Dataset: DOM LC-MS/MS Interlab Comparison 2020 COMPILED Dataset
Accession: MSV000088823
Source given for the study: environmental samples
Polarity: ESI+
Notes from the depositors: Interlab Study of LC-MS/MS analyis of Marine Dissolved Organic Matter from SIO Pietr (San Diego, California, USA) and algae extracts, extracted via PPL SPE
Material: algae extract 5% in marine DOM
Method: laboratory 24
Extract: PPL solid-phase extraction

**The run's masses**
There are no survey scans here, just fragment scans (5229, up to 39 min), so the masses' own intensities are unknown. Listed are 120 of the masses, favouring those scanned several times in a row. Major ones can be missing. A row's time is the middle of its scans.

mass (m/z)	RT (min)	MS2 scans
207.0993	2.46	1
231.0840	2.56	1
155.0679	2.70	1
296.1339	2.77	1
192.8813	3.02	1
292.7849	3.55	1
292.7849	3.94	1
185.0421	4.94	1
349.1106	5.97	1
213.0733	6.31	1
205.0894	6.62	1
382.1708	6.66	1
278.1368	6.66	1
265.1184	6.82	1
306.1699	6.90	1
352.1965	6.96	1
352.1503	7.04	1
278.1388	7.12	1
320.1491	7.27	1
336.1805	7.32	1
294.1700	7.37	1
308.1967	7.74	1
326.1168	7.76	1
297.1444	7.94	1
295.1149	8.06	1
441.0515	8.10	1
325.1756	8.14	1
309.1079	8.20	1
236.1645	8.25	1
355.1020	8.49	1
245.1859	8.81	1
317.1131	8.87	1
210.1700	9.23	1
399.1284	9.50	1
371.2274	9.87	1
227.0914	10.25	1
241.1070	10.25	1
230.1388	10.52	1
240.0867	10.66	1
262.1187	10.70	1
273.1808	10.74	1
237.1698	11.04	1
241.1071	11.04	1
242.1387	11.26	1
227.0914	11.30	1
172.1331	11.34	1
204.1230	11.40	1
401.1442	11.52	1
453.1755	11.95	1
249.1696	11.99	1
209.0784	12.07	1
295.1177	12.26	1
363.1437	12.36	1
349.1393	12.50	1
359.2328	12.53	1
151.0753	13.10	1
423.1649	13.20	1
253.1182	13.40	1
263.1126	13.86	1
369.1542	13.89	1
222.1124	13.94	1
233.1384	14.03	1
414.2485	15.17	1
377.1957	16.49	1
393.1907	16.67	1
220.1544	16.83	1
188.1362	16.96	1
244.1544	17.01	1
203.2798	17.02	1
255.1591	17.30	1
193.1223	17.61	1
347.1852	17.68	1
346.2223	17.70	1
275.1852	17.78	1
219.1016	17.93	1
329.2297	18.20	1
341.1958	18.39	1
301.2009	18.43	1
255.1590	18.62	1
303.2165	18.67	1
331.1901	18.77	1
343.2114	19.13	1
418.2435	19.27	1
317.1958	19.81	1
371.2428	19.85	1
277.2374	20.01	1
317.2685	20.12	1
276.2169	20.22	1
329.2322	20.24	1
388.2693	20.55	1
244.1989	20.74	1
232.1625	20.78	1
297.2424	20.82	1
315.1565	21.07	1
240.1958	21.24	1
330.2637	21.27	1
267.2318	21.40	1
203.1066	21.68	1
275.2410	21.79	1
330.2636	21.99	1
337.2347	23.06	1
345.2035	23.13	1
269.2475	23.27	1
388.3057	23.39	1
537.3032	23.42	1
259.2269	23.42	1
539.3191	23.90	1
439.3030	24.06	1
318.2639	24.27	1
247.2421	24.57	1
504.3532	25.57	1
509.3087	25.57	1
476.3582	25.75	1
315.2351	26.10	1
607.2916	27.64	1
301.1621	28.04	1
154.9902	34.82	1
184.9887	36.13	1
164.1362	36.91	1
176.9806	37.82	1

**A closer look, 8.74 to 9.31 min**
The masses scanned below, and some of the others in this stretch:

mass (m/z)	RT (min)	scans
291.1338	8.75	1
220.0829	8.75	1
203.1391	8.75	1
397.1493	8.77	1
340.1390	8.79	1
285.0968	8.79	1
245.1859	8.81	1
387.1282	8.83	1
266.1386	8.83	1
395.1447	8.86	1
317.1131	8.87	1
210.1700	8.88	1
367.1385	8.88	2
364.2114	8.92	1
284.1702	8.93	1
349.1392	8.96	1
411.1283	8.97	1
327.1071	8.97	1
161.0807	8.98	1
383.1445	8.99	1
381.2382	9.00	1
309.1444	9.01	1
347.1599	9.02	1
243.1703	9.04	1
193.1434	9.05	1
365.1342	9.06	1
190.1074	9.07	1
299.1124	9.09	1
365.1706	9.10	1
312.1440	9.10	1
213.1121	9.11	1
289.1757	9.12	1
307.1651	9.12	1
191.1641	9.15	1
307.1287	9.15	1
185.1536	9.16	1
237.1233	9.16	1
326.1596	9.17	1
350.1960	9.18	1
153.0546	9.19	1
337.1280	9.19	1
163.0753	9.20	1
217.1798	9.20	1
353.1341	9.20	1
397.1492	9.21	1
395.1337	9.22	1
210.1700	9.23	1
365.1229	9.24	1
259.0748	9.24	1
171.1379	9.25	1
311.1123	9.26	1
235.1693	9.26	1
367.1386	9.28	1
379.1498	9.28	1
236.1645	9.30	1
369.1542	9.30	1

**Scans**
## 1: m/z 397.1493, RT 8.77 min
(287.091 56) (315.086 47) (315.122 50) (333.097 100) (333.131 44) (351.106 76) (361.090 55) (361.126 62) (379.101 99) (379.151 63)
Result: Ion C19H25O9+, likely [M+H]+ of C19H24O9; structure open. Confidence 0.96.
Peak assignments: m/z 333.097 C17H17O7+ | m/z 315.086 C17H15O6+ | m/z 287.091 C16H15O5+

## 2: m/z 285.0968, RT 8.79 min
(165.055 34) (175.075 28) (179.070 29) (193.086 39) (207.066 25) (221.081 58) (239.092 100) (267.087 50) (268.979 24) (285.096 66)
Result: Ion C13H17O7+, likely [M+H]+ of C13H16O7; structure open. Confidence 0.89.
Peak assignments: m/z 285.096 precursor | m/z 267.087 C13H15O6+ (H2O lost) | m/z 239.092 C12H15O5+ (CH2O2 lost) | m/z 221.081 C12H13O4+ (CH2O2 + H2O lost) | m/z 207.066 C11H11O4+ (C2H6O3 lost) | m/z 193.086 C11H13O3+ (C2H4O4 lost) | m/z 179.070 C10H11O3+ (C3H6O4 lost) | m/z 175.075 C11H11O2+ (C2H6O5 lost) | m/z 165.055 C9H9O3+ (C4H8O4 lost)

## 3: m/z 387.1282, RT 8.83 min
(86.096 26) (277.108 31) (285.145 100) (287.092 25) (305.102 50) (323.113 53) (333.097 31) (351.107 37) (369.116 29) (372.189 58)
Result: Precursor loses 2 H2O to 351.107, 3 H2O to 333.097, CH2O2 + H2O to 323.113. By mass alone: 86.096 C5H12N+. Formula: undetermined. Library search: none.

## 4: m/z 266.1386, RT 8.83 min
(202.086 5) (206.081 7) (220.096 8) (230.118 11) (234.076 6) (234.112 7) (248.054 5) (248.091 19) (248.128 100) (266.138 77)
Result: Composition C14H20NO4+; not identified further. Confidence 1.00.
Peak assignments: m/z 266.138 precursor | m/z 248.128 C14H18NO3+ (H2O lost) | m/z 234.112 C13H16NO3+ (CH4O lost) | m/z 230.118 C14H16NO2+ (2 H2O lost) | m/z 220.096 C12H14NO3+ (C2H6O lost) | m/z 206.081 C11H12NO3+ (C3H8O lost) | m/z 202.086 C12H12NO2+

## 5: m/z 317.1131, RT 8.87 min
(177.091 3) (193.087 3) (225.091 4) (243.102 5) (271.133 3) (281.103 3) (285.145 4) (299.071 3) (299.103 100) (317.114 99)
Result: Tentative composition C16H17N2O5+. Confidence 0.72.
Peak assignments: m/z 317.114 precursor | m/z 299.103 C16H15N2O4+ (H2O lost) | m/z 243.102 C15H15O3+ (CH2N2O2 lost)

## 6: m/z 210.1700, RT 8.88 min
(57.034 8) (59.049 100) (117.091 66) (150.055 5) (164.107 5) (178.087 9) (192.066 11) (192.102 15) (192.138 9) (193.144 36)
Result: Ion C9H24NO4+, likely [M+NH4]+ of C9H20O4; structure open. Confidence 0.98.
Peak assignments: m/z 193.144 C9H21O4+ (NH3 lost) | m/z 117.091 C6H13O2+ | m/z 59.049 C3H7O+ | m/z 57.034 C3H5O+

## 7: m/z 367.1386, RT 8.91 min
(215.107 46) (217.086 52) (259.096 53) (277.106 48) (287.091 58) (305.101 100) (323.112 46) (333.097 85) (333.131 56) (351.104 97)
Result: Ion C18H23O8+, likely [M+H]+ of C18H22O8; structure open. Confidence 0.92.
Peak assignments: m/z 333.097 C17H17O7+ | m/z 323.112 C16H19O7+ (C2H4O lost) | m/z 305.101 C16H17O6+ (C2H6O2 lost) | m/z 287.091 C16H15O5+ | m/z 259.096 C15H15O4+ (C3H8O4 lost) | m/z 217.086 C13H13O3+ (C5H10O5 lost) | m/z 215.107 C14H15O2+ (C4H8O6 lost)

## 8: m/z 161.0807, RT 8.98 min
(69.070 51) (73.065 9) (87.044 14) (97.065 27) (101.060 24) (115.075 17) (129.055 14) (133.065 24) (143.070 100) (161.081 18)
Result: Ion C7H13O4+, likely [M+H]+ of C7H12O4; structure open. Confidence 0.96.
Peak assignments: m/z 161.081 precursor | m/z 143.070 C7H11O3+ (H2O lost) | m/z 129.055 C6H9O3+ (CH4O lost) | m/z 115.075 C6H11O2+ (CH2O2 lost) | m/z 101.060 C5H9O2+ (C2H4O2 lost) | m/z 97.065 C6H9O+ (CH2O2 + H2O lost) | m/z 87.044 C4H7O2+ (C3H6O2 lost) | m/z 73.065 C4H9O+ (C3H4O3 lost) | m/z 69.070 C5H9+ (C2H4O4 lost)

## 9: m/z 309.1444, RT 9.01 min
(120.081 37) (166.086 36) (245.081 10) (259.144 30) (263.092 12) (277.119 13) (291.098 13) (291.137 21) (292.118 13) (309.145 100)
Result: Ion C15H21N2O5+, likely [M+H]+ of C15H20N2O5; structure open. Confidence 0.90. Likely class: Carboxylic acids and derivatives.
Chance of each structure for C15H20N2O5 [M+H]+: COC(=O)C(N)CCC(=O)NC(Cc1ccccc1)C(=O)O (in silico), p=8% | NC(CCCC(=O)NC(Cc1ccccc1)C(=O)O)C(=O)O (in silico), p=6% | something else, p=86%
Peak assignments: m/z 309.145 precursor | m/z 292.118 C15H18NO5+ (NH3 lost) | m/z 277.119 C14H17N2O4+ (CH4O lost) | m/z 263.092 C14H15O5+ (CH6N2 lost) | m/z 245.081 C14H13O4+ | m/z 166.086 C9H12NO2+ (C6H9NO3 lost) | m/z 120.081 C8H10N+ (C7H11NO5 lost)

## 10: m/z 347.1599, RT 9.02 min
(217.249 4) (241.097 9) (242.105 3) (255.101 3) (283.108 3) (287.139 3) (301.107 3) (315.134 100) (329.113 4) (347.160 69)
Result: Composition C18H23N2O5+; not identified further. Confidence 1.00.
Peak assignments: m/z 347.160 precursor | m/z 315.134 C17H19N2O4+ (CH4O lost) | m/z 241.097 C14H13N2O2+ (C4H10O3 lost)

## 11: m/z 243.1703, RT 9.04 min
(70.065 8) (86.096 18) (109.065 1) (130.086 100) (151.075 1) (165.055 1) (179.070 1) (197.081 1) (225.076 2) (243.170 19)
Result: Ion C12H23N2O3+, likely [M+H]+ of C12H22N2O3; structure open. Confidence 0.98.
Peak assignments: m/z 243.170 precursor | m/z 130.086 C6H12NO2+ (C6H11NO lost) | m/z 86.096 C5H12N+ (C7H11NO3 lost) | m/z 70.065 C4H8N+ (C8H15NO3 lost)

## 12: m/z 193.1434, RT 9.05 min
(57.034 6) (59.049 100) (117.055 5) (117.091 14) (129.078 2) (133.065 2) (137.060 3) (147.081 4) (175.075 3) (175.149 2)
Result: Ion C9H21O4+, likely [M+H]+ of C9H20O4; structure open. Confidence 0.97.
Chance of each structure for C9H20O4 [M+H]+: 2-[2-(2-hydroxypropoxy)propoxy]propan-1-ol, CC(O)COC(C)COC(C)CO, p=21% | 3-[3-(3-hydroxypropoxy)propoxy]propan-1-ol, OCCCOCCCOCCCO, p=7% | something else, p=72%
Peak assignments: m/z 117.091 C6H13O2+ (C3H8O2 lost) | m/z 59.049 C3H7O+ (C6H14O3 lost) | m/z 57.034 C3H5O+

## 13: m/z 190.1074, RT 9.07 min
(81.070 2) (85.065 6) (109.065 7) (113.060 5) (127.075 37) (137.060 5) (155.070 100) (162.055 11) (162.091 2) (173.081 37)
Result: Composition C8H16NO4+; not identified further. Confidence 1.00.
Peak assignments: m/z 173.081 C8H13O4+ (NH3 lost) | m/z 155.070 C8H11O3+ (H2O + NH3 lost) | m/z 137.060 C8H9O2+ (2 H2O + NH3 lost) | m/z 127.075 C7H11O2+ (CH5NO2 lost) | m/z 113.060 C6H9O2+ (C2H7NO2 lost) | m/z 109.065 C7H9O+ | m/z 85.065 C5H9O+ (C3H7NO3 lost)

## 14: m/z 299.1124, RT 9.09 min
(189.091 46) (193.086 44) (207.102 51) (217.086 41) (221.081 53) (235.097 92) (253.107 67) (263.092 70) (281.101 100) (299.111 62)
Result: Ion C14H19O7+, likely [M+H]+ of C14H18O7; structure open. Confidence 0.94.
Peak assignments: m/z 299.111 precursor | m/z 281.101 C14H17O6+ (H2O lost) | m/z 263.092 C14H15O5+ (2 H2O lost) | m/z 253.107 C13H17O5+ (CH2O2 lost) | m/z 235.097 C13H15O4+ (CH2O2 + H2O lost) | m/z 221.081 C12H13O4+ (C2H6O3 lost) | m/z 217.086 C13H13O3+ | m/z 207.102 C12H15O3+ (C2H4O4 lost) | m/z 193.086 C11H13O3+ (C3H6O4 lost) | m/z 189.091 C12H13O2+ (C2H6O5 lost)

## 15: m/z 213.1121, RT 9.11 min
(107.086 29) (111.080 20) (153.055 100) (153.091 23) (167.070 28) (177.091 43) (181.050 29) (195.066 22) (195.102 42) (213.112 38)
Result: Composition C11H17O4+; not identified further. Confidence 1.00.
Peak assignments: m/z 213.112 precursor | m/z 195.102 C11H15O3+ (H2O lost) | m/z 177.091 C11H13O2+ (2 H2O lost) | m/z 167.070 C9H11O3+ (C2H6O lost) | m/z 153.091 C9H13O2+ (C2H4O2 lost) | m/z 153.055 C8H9O3+ (C3H8O lost) | m/z 111.080 C7H11O+ (C4H6O3 lost) | m/z 107.086 C8H11+ (C3H6O4 lost)

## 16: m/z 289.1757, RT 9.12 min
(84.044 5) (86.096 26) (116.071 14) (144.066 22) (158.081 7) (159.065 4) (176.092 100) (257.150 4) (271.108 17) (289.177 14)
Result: Ion C13H25N2O5+, likely [M+H]+ of C13H24N2O5; structure open. Confidence 0.97.
Peak assignments: m/z 289.177 precursor | m/z 176.092 C7H14NO4+ (C6H11NO lost) | m/z 159.065 C7H11O4+ (C6H14N2O lost) | m/z 158.081 C7H12NO3+ (C6H13NO2 lost) | m/z 144.066 C6H10NO3+ (C7H15NO2 lost) | m/z 116.071 C5H10NO2+ (C8H15NO3 lost) | m/z 86.096 C5H12N+ | m/z 84.044 C4H6NO+

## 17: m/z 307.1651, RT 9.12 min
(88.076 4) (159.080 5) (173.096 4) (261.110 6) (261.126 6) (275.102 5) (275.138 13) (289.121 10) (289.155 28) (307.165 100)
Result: Composition C16H23N2O4+; not identified further. Confidence 0.99.
Peak assignments: m/z 307.165 precursor | m/z 289.155 C16H21N2O3+ (H2O lost) | m/z 275.138 C15H19N2O3+ (CH4O lost) | m/z 173.096 C12H13O+ (C4H10N2O3 lost) | m/z 159.080 C11H11O+ (C5H12N2O3 lost) | m/z 88.076 C4H10NO+

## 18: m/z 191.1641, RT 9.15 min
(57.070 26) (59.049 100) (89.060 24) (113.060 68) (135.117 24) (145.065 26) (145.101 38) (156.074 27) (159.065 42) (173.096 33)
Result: Tentative composition C10H23O3+.

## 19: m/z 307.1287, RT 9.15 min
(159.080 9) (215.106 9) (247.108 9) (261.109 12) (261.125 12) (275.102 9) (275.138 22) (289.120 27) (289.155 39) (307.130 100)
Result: Composition C15H19N2O5+; not identified further. A better scan would help confirm this.

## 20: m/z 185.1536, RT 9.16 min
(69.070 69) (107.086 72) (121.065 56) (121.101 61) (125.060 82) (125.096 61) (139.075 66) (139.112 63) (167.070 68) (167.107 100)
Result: Ion C11H21O2+, likely [M+H]+ of C11H20O2; structure open. Confidence 0.98.
Peak assignments: m/z 139.112 C9H15O+ (C2H6O lost) | m/z 125.096 C8H13O+ (C3H8O lost) | m/z 121.101 C9H13+ | m/z 107.086 C8H11+ | m/z 69.070 C5H9+ (C6H12O2 lost)

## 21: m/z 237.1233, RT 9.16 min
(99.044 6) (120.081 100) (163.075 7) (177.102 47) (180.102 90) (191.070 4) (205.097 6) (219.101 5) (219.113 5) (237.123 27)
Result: Likely methyl (2S)-2-[(2-aminoacetyl)amino]-3-phenylpropanoate, COC(=O)C(Cc1ccccc1)NC(=O)CN or a close isomer (C12H16N2O3, [M+H]+). Confidence 0.73.
Peak assignments: m/z 237.123 precursor | m/z 219.113 C12H15N2O2+ (H2O lost) | m/z 205.097 C11H13N2O2+ (CH4O lost) | m/z 191.070 C11H11O3+ (CH6N2 lost) | m/z 180.102 C10H14NO2+ (C2H3NO lost) | m/z 177.102 C10H13N2O+ (C2H4O2 lost) | m/z 163.075 C10H11O2+ (C2H6N2O lost) | m/z 120.081 C8H10N+ (C4H7NO3 lost) | m/z 99.044 C5H7O2+ (C7H10N2O lost)

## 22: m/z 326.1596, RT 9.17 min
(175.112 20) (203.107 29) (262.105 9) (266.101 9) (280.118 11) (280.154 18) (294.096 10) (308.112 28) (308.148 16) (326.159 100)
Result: Ion C16H24NO6+, likely [M+H]+ of C16H23NO6; structure open. Confidence 0.91. Likely class: Carboxylic acids and derivatives.
Peak assignments: m/z 326.159 precursor | m/z 280.154 C15H22NO4+ (CH2O2 lost) | m/z 280.118 C14H18NO5+ (C2H6O lost) | m/z 203.107 C13H15O2+ (C3H9NO4 lost) | m/z 175.112 C12H15O+ (C4H9NO5 lost)

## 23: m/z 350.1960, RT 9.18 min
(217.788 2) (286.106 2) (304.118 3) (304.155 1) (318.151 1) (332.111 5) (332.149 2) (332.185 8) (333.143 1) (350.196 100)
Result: Tentative composition C19H28NO5+.

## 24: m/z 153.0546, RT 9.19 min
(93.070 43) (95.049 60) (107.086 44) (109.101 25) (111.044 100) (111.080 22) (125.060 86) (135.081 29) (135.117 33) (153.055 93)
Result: Ion C8H9O3+, likely [M+H]+ of C8H8O3; structure open. Confidence 0.75.
Peak assignments: m/z 153.055 precursor | m/z 125.060 C7H9O2+ (CO lost) | m/z 111.044 C6H7O2+ (C2H2O lost) | m/z 95.049 C6H7O+ (C2H2O2 lost)

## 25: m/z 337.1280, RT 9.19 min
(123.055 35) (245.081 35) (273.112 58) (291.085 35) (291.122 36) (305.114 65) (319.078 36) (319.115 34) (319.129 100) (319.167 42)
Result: Tentative composition C17H21O7+. Confidence 0.75.
Peak assignments: m/z 291.122 C16H19O5+ (CH2O2 lost) | m/z 273.112 C16H17O4+ (CH2O2 + H2O lost) | m/z 245.081 C14H13O4+ (C3H8O3 lost)

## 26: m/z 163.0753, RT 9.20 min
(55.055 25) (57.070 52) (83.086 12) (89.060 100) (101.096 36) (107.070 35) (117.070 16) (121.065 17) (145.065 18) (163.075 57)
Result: Composition C10H11O2+; not identified further.

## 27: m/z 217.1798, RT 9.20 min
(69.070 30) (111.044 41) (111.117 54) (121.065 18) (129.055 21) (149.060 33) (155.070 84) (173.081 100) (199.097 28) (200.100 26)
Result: Ion C12H25O3+, likely [M+H]+ of C12H24O3; structure open.

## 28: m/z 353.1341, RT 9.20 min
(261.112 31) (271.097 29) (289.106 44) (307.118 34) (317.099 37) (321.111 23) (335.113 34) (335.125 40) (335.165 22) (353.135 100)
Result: Tentative composition C16H21N2O7+. This spectrum alone may not be enough to confirm it. Confidence 0.73.
Peak assignments: m/z 353.135 precursor | m/z 261.112 C15H17O4+ (CH4N2O3 lost)

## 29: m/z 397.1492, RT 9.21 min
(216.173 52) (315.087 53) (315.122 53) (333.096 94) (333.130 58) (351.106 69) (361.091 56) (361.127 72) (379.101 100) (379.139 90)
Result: Ion C19H25O9+, likely [M+H]+ of C19H24O9; structure open. Confidence 0.96.
Peak assignments: m/z 379.139 C19H23O8+ (H2O lost) | m/z 333.096 C17H17O7+ | m/z 315.122 C18H19O5+ | m/z 315.087 C17H15O6+

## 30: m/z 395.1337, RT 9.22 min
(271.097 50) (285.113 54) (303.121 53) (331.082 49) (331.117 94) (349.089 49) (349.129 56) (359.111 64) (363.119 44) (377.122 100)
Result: Precursor loses CH2O2 to 349.129. Formula: undetermined. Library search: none.

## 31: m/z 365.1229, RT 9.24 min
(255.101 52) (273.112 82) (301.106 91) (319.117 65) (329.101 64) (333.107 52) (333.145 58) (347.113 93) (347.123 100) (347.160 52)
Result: Ion C18H21O8+, likely [M+H]+ of C18H20O8; structure open. Confidence 0.83.
Peak assignments: m/z 347.113 C18H19O7+ (H2O lost) | m/z 319.117 C17H19O6+ (CH2O2 lost) | m/z 273.112 C16H17O4+ (C2H4O4 lost) | m/z 255.101 C16H15O3+ (C2H6O5 lost)

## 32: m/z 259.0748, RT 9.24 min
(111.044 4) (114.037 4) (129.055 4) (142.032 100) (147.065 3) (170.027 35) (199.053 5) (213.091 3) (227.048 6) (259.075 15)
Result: Ion C10H15N2O4S+, likely [M+H]+ of C10H14N2O4S; structure open. Confidence 0.94. Likely class: Carboxylic acids and derivatives.
Peak assignments: m/z 259.075 precursor | m/z 227.048 C9H11N2O3S+ (CH4O lost) | m/z 199.053 C8H11N2O2S+ (C2H4O2 lost) | m/z 170.027 C7H8NO2S+ (C3H7NO2 lost) | m/z 142.032 C6H8NOS+ (C4H7NO3 lost) | m/z 114.037 C5H8NS+ (C5H7NO4 lost)

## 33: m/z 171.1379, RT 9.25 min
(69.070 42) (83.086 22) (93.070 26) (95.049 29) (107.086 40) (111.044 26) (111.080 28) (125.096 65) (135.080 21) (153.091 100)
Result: Ion C10H19O2+, likely [M+H]+ of C10H18O2; structure open. Confidence 0.98.
Peak assignments: m/z 125.096 C8H13O+ (C2H6O lost) | m/z 111.080 C7H11O+ (C3H8O lost) | m/z 107.086 C8H11+ | m/z 93.070 C7H9+ | m/z 83.086 C6H11+ (C4H8O2 lost) | m/z 69.070 C5H9+ (C5H10O2 lost)

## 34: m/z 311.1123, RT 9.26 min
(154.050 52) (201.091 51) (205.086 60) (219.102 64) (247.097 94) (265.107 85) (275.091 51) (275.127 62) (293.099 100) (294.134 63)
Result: Ion C15H19O7+, likely [M+H]+ of C15H18O7; structure open. Confidence 0.76.
Peak assignments: m/z 275.091 C15H15O5+ (2 H2O lost) | m/z 265.107 C14H17O5+ (CH2O2 lost) | m/z 247.097 C14H15O4+ (CH2O2 + H2O lost) | m/z 219.102 C13H15O3+ (C2H4O4 lost) | m/z 205.086 C12H13O3+ (C3H6O4 lost) | m/z 201.091 C13H13O2+ (C2H6O5 lost)

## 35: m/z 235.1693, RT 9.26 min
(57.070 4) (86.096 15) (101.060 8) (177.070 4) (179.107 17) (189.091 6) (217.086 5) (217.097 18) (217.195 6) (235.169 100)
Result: Precursor loses C4H8 to 179.107. By mass alone: 101.060 C5H9O2+, 86.096 C5H12N+, 57.070 C4H9+. Formula: undetermined. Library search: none.

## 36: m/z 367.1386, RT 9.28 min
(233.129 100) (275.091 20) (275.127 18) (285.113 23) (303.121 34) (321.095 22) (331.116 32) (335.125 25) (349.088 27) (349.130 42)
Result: Ion C18H23O8+, likely [M+H]+ of C18H22O8; structure open.

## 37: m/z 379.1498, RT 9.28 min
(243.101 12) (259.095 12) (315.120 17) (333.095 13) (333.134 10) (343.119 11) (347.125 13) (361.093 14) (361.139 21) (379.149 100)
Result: Precursor loses H2O to 361.139. Formula: undetermined. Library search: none.

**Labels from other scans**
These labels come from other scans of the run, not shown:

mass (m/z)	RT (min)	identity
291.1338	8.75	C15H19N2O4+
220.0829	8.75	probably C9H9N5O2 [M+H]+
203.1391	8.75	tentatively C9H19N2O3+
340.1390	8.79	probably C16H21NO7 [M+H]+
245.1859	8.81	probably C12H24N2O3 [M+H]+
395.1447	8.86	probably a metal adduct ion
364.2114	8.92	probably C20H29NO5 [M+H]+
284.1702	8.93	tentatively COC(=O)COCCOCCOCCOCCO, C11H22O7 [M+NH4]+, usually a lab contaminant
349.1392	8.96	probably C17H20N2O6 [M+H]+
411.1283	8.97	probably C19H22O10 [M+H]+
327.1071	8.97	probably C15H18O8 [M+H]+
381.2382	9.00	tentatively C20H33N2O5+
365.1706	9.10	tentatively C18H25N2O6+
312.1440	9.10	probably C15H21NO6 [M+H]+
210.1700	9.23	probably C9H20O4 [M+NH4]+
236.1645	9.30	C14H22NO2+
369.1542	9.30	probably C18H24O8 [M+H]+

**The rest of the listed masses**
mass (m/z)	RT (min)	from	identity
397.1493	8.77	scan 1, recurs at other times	probably C19H24O9 [M+H]+ (perhaps background, or a peak's tail)
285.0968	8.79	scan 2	probably C13H16O7 [M+H]+
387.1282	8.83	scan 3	unlabelled
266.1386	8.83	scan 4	C14H20NO4+
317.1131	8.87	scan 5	tentatively C16H17N2O5+
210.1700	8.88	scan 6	probably C9H20O4 [M+NH4]+
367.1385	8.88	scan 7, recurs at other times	probably C18H22O8 [M+H]+ (perhaps background, or a peak's tail)
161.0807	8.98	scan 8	probably C7H12O4 [M+H]+
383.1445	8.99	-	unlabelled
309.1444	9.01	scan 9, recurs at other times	probably C15H20N2O5 [M+H]+ (perhaps background, or a peak's tail)
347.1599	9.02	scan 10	C18H23N2O5+
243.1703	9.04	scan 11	probably C12H22N2O3 [M+H]+
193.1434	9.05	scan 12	probably C9H20O4 [M+H]+
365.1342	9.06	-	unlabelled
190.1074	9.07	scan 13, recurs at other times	C8H16NO4+ (perhaps background, or a peak's tail)
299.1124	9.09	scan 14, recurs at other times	probably C14H18O7 [M+H]+ (perhaps background, or a peak's tail)
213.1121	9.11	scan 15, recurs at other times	C11H17O4+ (perhaps background, or a peak's tail)
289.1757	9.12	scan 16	probably C13H24N2O5 [M+H]+
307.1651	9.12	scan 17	C16H23N2O4+
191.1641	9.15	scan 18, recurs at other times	tentatively C10H23O3+ (perhaps background, or a peak's tail)
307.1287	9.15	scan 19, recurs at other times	probably C15H19N2O5+ (perhaps background, or a peak's tail)
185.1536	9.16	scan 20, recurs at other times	probably C11H20O2 [M+H]+ (perhaps background, or a peak's tail)
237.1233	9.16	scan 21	likely methyl (2S)-2-[(2-aminoacetyl)amino]-3-phenylpropanoate or an isomer, C12H16N2O3 [M+H]+
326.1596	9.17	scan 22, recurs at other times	probably C16H23NO6 [M+H]+ (perhaps background, or a peak's tail)
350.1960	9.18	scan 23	tentatively C19H28NO5+
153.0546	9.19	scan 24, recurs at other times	probably C8H8O3 [M+H]+ (perhaps background, or a peak's tail)
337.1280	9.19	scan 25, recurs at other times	tentatively C17H21O7+ (perhaps background, or a peak's tail)
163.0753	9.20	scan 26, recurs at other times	probably C10H11O2+ (perhaps background, or a peak's tail)
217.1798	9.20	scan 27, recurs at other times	probably C12H24O3 [M+H]+ (perhaps background, or a peak's tail)
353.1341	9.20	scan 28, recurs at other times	tentatively C16H21N2O7+ (perhaps background, or a peak's tail)
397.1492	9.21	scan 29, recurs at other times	probably C19H24O9 [M+H]+ (perhaps background, or a peak's tail)
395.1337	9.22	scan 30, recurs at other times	unlabelled (perhaps background, or a peak's tail)
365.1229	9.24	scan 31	probably C18H20O8 [M+H]+
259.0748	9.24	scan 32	probably C10H14N2O4S [M+H]+
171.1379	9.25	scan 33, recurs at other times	probably C10H18O2 [M+H]+ (perhaps background, or a peak's tail)
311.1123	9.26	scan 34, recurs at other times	probably C15H18O7 [M+H]+ (perhaps background, or a peak's tail)
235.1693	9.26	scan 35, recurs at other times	unlabelled (perhaps background, or a peak's tail)
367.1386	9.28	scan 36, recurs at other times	probably C18H22O8 [M+H]+ (perhaps background, or a peak's tail)
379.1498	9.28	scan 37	unlabelled